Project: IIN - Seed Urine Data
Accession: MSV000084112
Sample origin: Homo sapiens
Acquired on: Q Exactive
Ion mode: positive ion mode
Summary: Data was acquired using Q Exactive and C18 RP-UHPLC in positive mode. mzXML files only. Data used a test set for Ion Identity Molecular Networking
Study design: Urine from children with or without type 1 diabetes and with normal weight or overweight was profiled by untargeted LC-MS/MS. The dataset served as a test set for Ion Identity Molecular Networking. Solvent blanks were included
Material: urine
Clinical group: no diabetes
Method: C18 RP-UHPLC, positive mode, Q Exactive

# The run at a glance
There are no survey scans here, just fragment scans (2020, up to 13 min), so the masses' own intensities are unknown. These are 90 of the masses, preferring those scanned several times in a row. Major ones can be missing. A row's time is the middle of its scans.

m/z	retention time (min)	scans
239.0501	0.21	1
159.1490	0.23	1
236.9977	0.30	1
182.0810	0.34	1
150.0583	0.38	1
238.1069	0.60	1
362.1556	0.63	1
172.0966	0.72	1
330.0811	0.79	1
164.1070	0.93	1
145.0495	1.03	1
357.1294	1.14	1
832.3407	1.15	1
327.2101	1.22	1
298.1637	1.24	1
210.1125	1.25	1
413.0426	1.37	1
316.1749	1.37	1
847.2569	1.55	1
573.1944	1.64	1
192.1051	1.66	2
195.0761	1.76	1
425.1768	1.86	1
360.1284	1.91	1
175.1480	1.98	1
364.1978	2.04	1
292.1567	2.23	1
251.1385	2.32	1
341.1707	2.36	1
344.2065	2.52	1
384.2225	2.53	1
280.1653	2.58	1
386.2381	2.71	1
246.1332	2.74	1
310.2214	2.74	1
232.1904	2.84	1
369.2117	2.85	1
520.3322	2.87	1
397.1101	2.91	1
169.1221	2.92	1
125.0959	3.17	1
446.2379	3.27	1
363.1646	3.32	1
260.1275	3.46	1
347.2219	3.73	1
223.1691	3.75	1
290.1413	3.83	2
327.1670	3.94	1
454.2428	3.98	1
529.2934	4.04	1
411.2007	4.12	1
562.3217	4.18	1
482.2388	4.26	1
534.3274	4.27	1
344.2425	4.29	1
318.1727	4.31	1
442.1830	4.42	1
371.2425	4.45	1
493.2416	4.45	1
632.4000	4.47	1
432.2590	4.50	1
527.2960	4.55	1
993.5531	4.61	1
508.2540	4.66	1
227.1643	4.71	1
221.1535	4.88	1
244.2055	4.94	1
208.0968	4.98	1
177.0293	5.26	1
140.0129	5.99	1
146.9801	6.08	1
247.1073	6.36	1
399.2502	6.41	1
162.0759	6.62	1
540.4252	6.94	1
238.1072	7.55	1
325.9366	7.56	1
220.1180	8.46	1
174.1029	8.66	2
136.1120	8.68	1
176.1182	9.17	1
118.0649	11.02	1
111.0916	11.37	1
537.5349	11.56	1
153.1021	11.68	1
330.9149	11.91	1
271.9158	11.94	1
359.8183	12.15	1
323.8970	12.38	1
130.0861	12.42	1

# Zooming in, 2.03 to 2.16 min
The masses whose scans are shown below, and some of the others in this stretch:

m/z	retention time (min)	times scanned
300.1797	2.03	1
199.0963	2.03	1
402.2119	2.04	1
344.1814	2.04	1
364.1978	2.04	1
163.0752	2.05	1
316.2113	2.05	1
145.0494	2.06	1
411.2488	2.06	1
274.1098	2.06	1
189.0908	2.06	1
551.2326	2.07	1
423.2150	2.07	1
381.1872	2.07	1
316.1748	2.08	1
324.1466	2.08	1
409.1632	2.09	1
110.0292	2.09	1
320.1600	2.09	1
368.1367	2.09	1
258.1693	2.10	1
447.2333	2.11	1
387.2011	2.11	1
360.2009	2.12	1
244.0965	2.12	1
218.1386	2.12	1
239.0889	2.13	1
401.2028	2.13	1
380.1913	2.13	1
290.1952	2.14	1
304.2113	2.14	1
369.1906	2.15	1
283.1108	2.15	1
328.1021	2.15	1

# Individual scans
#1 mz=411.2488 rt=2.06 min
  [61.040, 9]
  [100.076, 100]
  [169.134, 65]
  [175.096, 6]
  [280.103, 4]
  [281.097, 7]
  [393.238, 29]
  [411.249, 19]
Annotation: Tentative composition C21H35N2O6+. Estimated probability 0.53.
Peaks: m/z 100.076 C5H10NO+; m/z 169.134 C9H17N2O+; m/z 175.096 C8H15O4+; m/z 393.238 C21H33N2O5+ (H2O lost); m/z 411.249 precursor

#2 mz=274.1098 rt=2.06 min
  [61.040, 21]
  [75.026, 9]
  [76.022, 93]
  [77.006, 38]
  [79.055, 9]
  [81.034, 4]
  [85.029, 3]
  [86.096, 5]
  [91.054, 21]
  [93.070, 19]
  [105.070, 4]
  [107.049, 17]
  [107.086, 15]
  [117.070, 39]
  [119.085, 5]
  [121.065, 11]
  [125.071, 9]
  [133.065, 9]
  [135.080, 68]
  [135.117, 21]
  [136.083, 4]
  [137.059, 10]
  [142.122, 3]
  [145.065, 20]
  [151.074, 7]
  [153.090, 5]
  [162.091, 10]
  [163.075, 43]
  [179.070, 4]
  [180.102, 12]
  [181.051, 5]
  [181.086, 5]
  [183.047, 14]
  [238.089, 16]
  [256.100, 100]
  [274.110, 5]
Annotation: Tentative composition C12H20NO4S+. Estimated probability 0.76.
Peaks: m/z 75.026 C3H7S+; m/z 76.022 C2H6NS+; m/z 77.006 C2H5OS+; m/z 79.055 C6H7+; m/z 86.096 C5H12N+; m/z 91.054 C7H7+; m/z 93.070 C7H9+; m/z 105.070 C8H9+; m/z 107.049 C7H7O+; m/z 107.086 C8H11+; m/z 117.070 C9H9+; m/z 119.085 C9H11+; m/z 121.065 C8H9O+; m/z 133.065 C9H9O+; m/z 135.080 C9H11O+; m/z 135.117 C10H15+; m/z 137.059 C8H9O2+; m/z 145.065 C10H9O+; m/z 153.090 C9H13O2+; m/z 162.091 C10H12NO+; m/z 163.075 C10H11O2+; m/z 180.102 C10H14NO2+ (C2H6O2S lost); m/z 181.086 C10H13O3+ (C2H7NOS lost); m/z 183.047 C9H11O2S+ (C3H9NO2 lost); m/z 238.089 C12H16NO2S+ (2 H2O lost); m/z 256.100 C12H18NO3S+ (H2O lost); m/z 274.110 precursor

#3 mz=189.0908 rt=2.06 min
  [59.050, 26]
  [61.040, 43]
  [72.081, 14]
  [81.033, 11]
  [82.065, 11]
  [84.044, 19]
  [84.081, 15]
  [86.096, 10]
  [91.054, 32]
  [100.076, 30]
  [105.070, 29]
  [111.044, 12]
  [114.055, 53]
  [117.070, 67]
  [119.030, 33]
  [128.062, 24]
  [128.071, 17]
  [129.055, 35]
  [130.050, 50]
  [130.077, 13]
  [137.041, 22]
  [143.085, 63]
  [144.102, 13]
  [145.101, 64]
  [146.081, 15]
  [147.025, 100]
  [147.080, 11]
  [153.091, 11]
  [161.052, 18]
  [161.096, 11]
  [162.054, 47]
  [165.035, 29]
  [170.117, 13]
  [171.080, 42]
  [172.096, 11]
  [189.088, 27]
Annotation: Mass differences fit H2O to 171.080, CO2 to 145.101, CH2O2 to 143.085, C6H6 to 111.044. Low-mass fragments fit 153.091 C9H13O2+, 145.101 C11H13+, 143.085 C11H11+, 117.070 C9H9+, 111.044 C6H7O2+, 105.070 C8H9+, 91.054 C7H7+, 86.096 C5H12N+, 84.081 C5H10N+, 82.065 C5H8N+, 81.033 C5H5O+, 72.081 C4H10N+, 59.050 C3H7O+. Often a marker: 91.054 (benzyl or tropylium); isomers are possible. No confident formula. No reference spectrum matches.

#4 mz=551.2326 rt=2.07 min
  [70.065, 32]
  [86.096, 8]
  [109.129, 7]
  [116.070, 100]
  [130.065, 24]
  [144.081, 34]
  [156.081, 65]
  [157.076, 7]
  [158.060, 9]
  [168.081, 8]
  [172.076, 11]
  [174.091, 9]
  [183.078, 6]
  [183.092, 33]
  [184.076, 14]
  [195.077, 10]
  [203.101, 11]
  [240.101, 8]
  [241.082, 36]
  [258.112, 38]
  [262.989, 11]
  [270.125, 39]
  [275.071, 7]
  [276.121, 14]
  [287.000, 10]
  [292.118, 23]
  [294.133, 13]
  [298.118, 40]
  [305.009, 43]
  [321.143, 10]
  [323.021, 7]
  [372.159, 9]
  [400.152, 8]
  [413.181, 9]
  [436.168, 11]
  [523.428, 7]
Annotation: C25H35N4O10+; most likely C25H34N4O10 as [M+H]+. No structure assigned. Estimated probability 0.92.
Peaks: m/z 70.065 C4H8N+; m/z 86.096 C5H12N+; m/z 116.070 C5H10NO2+; m/z 130.065 C9H8N+; m/z 144.081 C10H10N+; m/z 156.081 C11H10N+; m/z 157.076 C10H9N2+; m/z 158.060 C10H8NO+; m/z 168.081 C12H10N+; m/z 172.076 C11H10NO+; m/z 174.091 C11H12NO+; m/z 183.092 C12H11N2+; m/z 184.076 C12H10NO+; m/z 195.077 C9H11N2O3+; m/z 240.101 C15H14NO2+; m/z 241.082 C10H13N2O5+; m/z 258.112 C15H16NO3+; m/z 262.989 C5H3N4O9+; m/z 275.071 C18H11O3+; m/z 292.118 C15H18NO5+; m/z 294.133 C15H20NO5+; m/z 298.118 C16H16N3O3+; m/z 321.143 C16H21N2O5+; m/z 372.159 C24H22NO3+

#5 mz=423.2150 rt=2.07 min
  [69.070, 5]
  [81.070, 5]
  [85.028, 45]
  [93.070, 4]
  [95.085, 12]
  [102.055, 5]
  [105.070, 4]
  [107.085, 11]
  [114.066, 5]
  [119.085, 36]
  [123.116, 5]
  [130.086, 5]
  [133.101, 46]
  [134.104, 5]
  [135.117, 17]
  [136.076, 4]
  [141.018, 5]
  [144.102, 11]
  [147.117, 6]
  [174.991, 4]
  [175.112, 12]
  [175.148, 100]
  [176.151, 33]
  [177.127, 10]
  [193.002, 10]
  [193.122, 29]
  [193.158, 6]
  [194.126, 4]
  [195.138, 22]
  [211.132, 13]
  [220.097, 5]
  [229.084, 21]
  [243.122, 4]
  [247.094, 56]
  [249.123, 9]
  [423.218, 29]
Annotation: Low-mass fragments fit 147.117 C11H15+, 144.102 C7H14NO2+, 135.117 C10H15+, 133.101 C10H13+, 119.085 C9H11+, 107.085 C8H11+, 95.085 C7H11+, 85.028 C4H5O2+. No confident formula. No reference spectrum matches.

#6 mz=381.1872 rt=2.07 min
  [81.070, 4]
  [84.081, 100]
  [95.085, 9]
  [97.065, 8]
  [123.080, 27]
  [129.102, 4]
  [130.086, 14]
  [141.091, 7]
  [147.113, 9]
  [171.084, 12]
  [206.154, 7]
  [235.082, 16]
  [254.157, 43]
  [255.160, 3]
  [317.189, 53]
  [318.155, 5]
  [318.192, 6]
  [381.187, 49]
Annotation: Low-mass fragments fit 147.113 C6H15N2O2+, 141.091 C8H13O2+, 130.086 C6H12NO2+, 123.080 C8H11O+, 97.065 C6H9O+, 95.085 C7H11+, 84.081 C5H10N+. Often a marker: 84.081 (lysine or pipecolate immonium); isomers are possible. Tentative formulas, best first: C16H33N2O4S2+, score 0.46. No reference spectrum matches.

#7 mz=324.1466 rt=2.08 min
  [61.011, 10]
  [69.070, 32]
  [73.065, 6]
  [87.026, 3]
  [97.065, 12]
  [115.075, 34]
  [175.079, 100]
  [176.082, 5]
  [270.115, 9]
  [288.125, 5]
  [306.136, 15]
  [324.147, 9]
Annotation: Mass differences fit H2O to 306.136. Tentative formulas, best first: C13H26NO6S+, score 0.62. Top candidate: [M+H]+ of C13H25NO6S. Under C13H26NO6S+: peaks explained: 306.136 C13H24NO5S+, 288.125 C13H22NO4S+, 270.115 C13H20NO3S+, 175.079 C8H15O2S+, 115.075 C6H11O2+, 97.065 C6H9O+, 73.065 C4H9O+, 69.070 C5H9+, 61.011 C2H5S+. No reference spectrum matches.

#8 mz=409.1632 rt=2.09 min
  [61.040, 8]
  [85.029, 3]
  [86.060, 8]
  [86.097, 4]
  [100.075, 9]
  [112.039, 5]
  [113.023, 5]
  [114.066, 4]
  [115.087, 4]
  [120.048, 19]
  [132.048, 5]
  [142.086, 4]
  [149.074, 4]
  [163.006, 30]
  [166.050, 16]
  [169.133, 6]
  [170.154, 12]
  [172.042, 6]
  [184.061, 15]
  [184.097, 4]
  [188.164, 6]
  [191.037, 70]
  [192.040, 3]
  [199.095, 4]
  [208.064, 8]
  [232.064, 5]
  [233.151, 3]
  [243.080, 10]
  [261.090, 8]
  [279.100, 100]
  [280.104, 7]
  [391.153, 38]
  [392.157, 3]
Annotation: C16H29N2O8S+; most likely C16H28N2O8S as [M+H]+. No structure assigned. Estimated probability 0.95.
Peaks: m/z 86.060 C4H8NO+; m/z 100.075 C5H10NO+; m/z 112.039 C5H6NO2+; m/z 113.023 C5H5O3+; m/z 120.048 C4H10NOS+; m/z 132.048 C5H10NOS+; m/z 163.006 C5H7O4S+; m/z 166.050 C8H8NO3+; m/z 169.133 C9H17N2O+; m/z 170.154 C10H20NO+; m/z 172.042 C7H10NO2S+; m/z 184.061 C8H10NO4+; m/z 188.164 C10H22NO2+; m/z 191.037 C7H11O4S+; m/z 208.064 C7H14NO4S+; m/z 232.064 C9H14NO4S+; m/z 243.080 C10H15N2O3S+; m/z 261.090 C10H17N2O4S+; m/z 279.100 C10H19N2O5S+; m/z 391.153 C16H27N2O7S+ (H2O lost)

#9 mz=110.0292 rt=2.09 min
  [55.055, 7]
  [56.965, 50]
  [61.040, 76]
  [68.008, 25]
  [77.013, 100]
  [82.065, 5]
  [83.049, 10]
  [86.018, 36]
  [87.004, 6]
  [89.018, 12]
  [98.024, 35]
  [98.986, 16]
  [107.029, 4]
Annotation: No confident formula. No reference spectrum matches.

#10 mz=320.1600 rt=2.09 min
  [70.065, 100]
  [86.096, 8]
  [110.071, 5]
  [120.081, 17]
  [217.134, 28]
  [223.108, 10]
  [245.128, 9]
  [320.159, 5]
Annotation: [M+H]+ of C16H21N3O4; probably Pro-Phe-Gly, O=C(O)CNC(=O)C(Cc1ccccc1)NC(=O)C1CCCN1 or a near isomer. Estimated probability 0.78. Class: Polypeptides.
Peaks: m/z 70.065 C4H8N+; m/z 86.096 C5H12N+; m/z 110.071 C5H8N3+; m/z 120.081 C8H10N+; m/z 217.134 C13H17N2O+; m/z 223.108 C11H15N2O3+ (C5H7NO lost); m/z 245.128 C14H17N2O2+ (C2H5NO2 lost); m/z 320.159 precursor

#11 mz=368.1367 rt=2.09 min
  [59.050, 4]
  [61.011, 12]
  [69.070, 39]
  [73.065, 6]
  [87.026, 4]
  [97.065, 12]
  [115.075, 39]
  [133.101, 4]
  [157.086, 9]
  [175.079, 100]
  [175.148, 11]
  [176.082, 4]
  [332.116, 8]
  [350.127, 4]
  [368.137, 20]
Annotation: Tentative formulas, best first: C14H26NO8S+, score 0.55. Top candidate: [M+H]+ of C14H25NO8S. Under C14H26NO8S+: fragment formulas: 350.127 C14H24NO7S+, 332.116 C14H22NO6S+, 175.148 C13H19+, 175.079 C8H15O2S+, 157.086 C8H13O3+, 133.101 C10H13+, 115.075 C6H11O2+, 97.065 C6H9O+, 73.065 C4H9O+, 69.070 C5H9+, 61.011 C2H5S+. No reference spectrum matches.

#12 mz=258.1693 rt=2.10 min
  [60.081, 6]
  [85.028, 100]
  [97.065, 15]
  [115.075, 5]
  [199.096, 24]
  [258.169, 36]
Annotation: Fragments are those of a acylcarnitine. Mass fits CAR 6:1, C13H23NO4, as [M+H]+. The chain is known only by its carbons and double bonds.
Peaks: m/z 60.081 C3H10N+; m/z 85.028 C4H5O2+; m/z 97.065 C6H9O+; m/z 115.075 C6H11O2+; m/z 199.096 C10H15O4+ (C3H9N lost); m/z 258.169 precursor

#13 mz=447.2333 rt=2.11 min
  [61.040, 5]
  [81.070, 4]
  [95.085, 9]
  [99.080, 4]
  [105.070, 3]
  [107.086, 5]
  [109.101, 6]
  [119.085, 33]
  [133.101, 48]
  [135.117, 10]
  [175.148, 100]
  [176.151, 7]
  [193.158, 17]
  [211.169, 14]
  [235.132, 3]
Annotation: Tentative formulas, best first: C20H35N2O9+, score 0.63. Under C20H35N2O9+: assigned product ions: 211.169 C13H23O2+, 193.158 C13H21O+, 175.148 C13H19+, 135.117 C10H15+, 133.101 C10H13+, 119.085 C9H11+, 109.101 C8H13+, 107.086 C8H11+, 95.085 C7H11+. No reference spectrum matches.

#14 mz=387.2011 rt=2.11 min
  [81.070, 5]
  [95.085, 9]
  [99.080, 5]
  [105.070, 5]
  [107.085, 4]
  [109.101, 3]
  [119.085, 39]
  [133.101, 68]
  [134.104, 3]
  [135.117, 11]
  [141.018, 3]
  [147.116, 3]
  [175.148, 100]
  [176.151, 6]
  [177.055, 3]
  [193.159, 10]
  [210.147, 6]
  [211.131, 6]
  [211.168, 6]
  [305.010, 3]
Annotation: C19H31O8+; most likely C19H30O8 as [M+H]+. No structure assigned. Estimated probability 0.83.
Peaks: m/z 81.070 C6H9+; m/z 95.085 C7H11+; m/z 99.080 C6H11O+; m/z 105.070 C8H9+; m/z 119.085 C9H11+; m/z 133.101 C10H13+; m/z 135.117 C10H15+; m/z 175.148 C13H19+; m/z 193.159 C13H21O+; m/z 211.168 C13H23O2+

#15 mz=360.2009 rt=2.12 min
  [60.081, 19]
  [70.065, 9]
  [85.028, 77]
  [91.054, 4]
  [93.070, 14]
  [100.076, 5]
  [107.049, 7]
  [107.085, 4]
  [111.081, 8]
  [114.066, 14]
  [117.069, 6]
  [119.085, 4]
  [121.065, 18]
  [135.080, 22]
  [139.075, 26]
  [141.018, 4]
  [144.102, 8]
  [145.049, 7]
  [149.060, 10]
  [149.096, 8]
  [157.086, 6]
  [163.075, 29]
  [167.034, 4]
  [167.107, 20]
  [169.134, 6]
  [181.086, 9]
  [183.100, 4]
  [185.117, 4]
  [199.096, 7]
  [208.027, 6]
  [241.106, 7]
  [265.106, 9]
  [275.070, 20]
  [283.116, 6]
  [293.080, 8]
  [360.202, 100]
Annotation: A weak lead: CAR 10:2;O3, C17H29NO7, [M+H]+. Estimated probability 0.67.
Peaks: m/z 60.081 C3H10N+; m/z 70.065 C4H8N+; m/z 85.028 C4H5O2+; m/z 91.054 C7H7+; m/z 93.070 C7H9+; m/z 100.076 C5H10NO+; m/z 107.049 C7H7O+; m/z 107.085 C8H11+; m/z 111.081 C7H11O+; m/z 117.069 C9H9+; m/z 119.085 C9H11+; m/z 121.065 C8H9O+; m/z 135.080 C9H11O+; m/z 139.075 C8H11O2+; m/z 141.018 C6H5O4+; m/z 144.102 C7H14NO2+; m/z 145.049 C6H9O4+; m/z 149.060 C9H9O2+; m/z 149.096 C10H13O+; m/z 157.086 C8H13O3+; m/z 163.075 C10H11O2+; m/z 167.034 C8H7O4+; m/z 167.107 C10H15O2+; m/z 181.086 C10H13O3+; m/z 185.117 C10H17O3+; m/z 199.096 C10H15O4+; m/z 241.106 C12H17O5+; m/z 265.106 C14H17O5+; m/z 283.116 C14H19O6+; m/z 360.202 precursor

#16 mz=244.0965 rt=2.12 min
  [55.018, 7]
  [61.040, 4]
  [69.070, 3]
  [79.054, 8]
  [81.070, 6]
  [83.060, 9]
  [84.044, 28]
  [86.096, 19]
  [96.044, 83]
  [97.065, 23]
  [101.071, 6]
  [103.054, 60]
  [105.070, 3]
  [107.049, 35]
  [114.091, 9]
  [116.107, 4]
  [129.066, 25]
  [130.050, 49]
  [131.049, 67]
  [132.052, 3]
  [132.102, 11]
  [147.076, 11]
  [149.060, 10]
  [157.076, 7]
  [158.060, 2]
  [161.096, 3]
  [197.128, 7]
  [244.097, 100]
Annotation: C14H14NO3+; most likely C14H14NO3 as [M]+. No structure assigned. Estimated probability 0.78.
Peaks: m/z 55.018 C3H3O+; m/z 79.054 C6H7+; m/z 81.070 C6H9+; m/z 84.044 C4H6NO+; m/z 96.044 C5H6NO+; m/z 97.065 C6H9O+; m/z 103.054 C8H7+; m/z 107.049 C7H7O+; m/z 130.050 C5H8NO3+; m/z 131.049 C9H7O+; m/z 149.060 C9H9O2+ (C5H5NO lost); m/z 244.097 precursor
Candidates for C14H14NO3 [M]+, with the chance of each: 46% 2-(3-hydroxypyridin-1-ium-1-yl)-3-phenylpropanoate, O=C(O)C(Cc1ccccc1)[n+]1cccc(O)c1; 54% none of these

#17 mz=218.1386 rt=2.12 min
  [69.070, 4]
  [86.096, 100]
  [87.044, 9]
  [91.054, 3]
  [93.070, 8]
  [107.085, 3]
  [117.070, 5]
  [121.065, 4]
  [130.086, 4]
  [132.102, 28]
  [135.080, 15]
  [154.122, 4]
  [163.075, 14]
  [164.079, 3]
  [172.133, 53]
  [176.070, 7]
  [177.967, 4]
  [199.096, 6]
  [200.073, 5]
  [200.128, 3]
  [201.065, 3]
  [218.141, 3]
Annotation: The ion is C10H20NO4+. Estimated probability 1.00. Class: Carboxylic acids and derivatives.
Peaks: m/z 69.070 C5H9+; m/z 86.096 C5H12N+; m/z 87.044 C4H7O2+; m/z 93.070 C7H9+; m/z 117.070 C9H9+; m/z 130.086 C6H12NO2+ (C4H8O2 lost); m/z 132.102 C6H14NO2+ (C4H6O2 lost); m/z 135.080 C9H11O+; m/z 172.133 C9H18NO2+ (CH2O2 lost); m/z 218.141 precursor

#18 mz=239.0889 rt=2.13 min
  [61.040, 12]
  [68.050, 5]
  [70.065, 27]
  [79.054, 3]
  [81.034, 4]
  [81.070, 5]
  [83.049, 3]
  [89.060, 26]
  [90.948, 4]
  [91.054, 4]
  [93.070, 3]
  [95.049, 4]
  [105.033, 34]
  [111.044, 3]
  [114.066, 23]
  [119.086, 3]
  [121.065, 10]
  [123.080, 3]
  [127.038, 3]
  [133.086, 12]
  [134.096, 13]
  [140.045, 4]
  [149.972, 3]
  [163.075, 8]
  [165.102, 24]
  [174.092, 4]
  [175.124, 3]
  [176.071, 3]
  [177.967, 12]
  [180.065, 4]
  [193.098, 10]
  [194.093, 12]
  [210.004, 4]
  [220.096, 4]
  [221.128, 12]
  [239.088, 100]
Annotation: Low-mass fragments fit 165.102 C9H13N2O+, 140.045 C5H6N3O2+, 134.096 C9H12N+, 133.086 C6H13O3+, 114.066 C4H8N3O+, 111.044 C6H7O2+, 95.049 C6H7O+, 93.070 C7H9+, 89.060 C4H9O2+, 83.049 C5H7O+, 81.070 C6H9+, 81.034 C5H5O+, 79.054 C6H7+, 70.065 C4H8N+, 68.050 C4H6N+. Often a marker: 133.086 (polyethylene glycol unit), 89.060 (polyethylene glycol unit), 70.065 (proline immonium); isomers are possible. No confident formula. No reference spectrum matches.

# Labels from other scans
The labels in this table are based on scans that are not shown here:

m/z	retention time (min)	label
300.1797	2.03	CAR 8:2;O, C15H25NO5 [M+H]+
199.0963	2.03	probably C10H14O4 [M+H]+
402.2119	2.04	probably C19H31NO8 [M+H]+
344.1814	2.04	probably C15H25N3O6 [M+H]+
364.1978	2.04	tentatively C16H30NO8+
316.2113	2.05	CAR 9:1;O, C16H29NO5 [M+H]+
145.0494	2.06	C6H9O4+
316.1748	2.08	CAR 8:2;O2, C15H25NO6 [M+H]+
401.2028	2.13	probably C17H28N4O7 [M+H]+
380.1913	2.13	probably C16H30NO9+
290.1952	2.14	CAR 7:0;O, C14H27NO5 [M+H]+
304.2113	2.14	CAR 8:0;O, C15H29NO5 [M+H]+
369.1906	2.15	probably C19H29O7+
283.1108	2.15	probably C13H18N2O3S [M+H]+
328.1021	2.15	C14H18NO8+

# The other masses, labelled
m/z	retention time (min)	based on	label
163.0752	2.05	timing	probably [M+H-2H2O]+ of the molecule that gives 199.0963 (C10H14O4)
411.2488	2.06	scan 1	tentatively C21H35N2O6+
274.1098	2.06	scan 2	tentatively C12H20NO4S+
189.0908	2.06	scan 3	unassigned
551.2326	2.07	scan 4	probably C25H34N4O10 [M+H]+
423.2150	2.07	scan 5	unassigned
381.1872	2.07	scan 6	unassigned
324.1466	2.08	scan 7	unassigned
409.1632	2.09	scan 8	probably C16H28N2O8S [M+H]+
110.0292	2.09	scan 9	unassigned
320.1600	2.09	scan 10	likely Pro-Phe-Gly or an isomer, C16H21N3O4 [M+H]+
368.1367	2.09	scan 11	unassigned
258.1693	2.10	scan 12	CAR 6:1, C13H23NO4 [M+H]+
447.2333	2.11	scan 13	unassigned
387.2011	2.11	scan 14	probably C19H30O8 [M+H]+
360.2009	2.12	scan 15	tentatively CAR 10:2;O3, C17H29NO7 [M+H]+
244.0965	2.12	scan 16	probably C14H14NO3 [M]+
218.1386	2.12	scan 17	C10H20NO4+
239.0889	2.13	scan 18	unassigned

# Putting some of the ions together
- At 2.03 min, 2 masses probably come from one molecule, C10H14O4: 199.0963 [M+H]+ and 163.0752 [M+H-2H2O]+.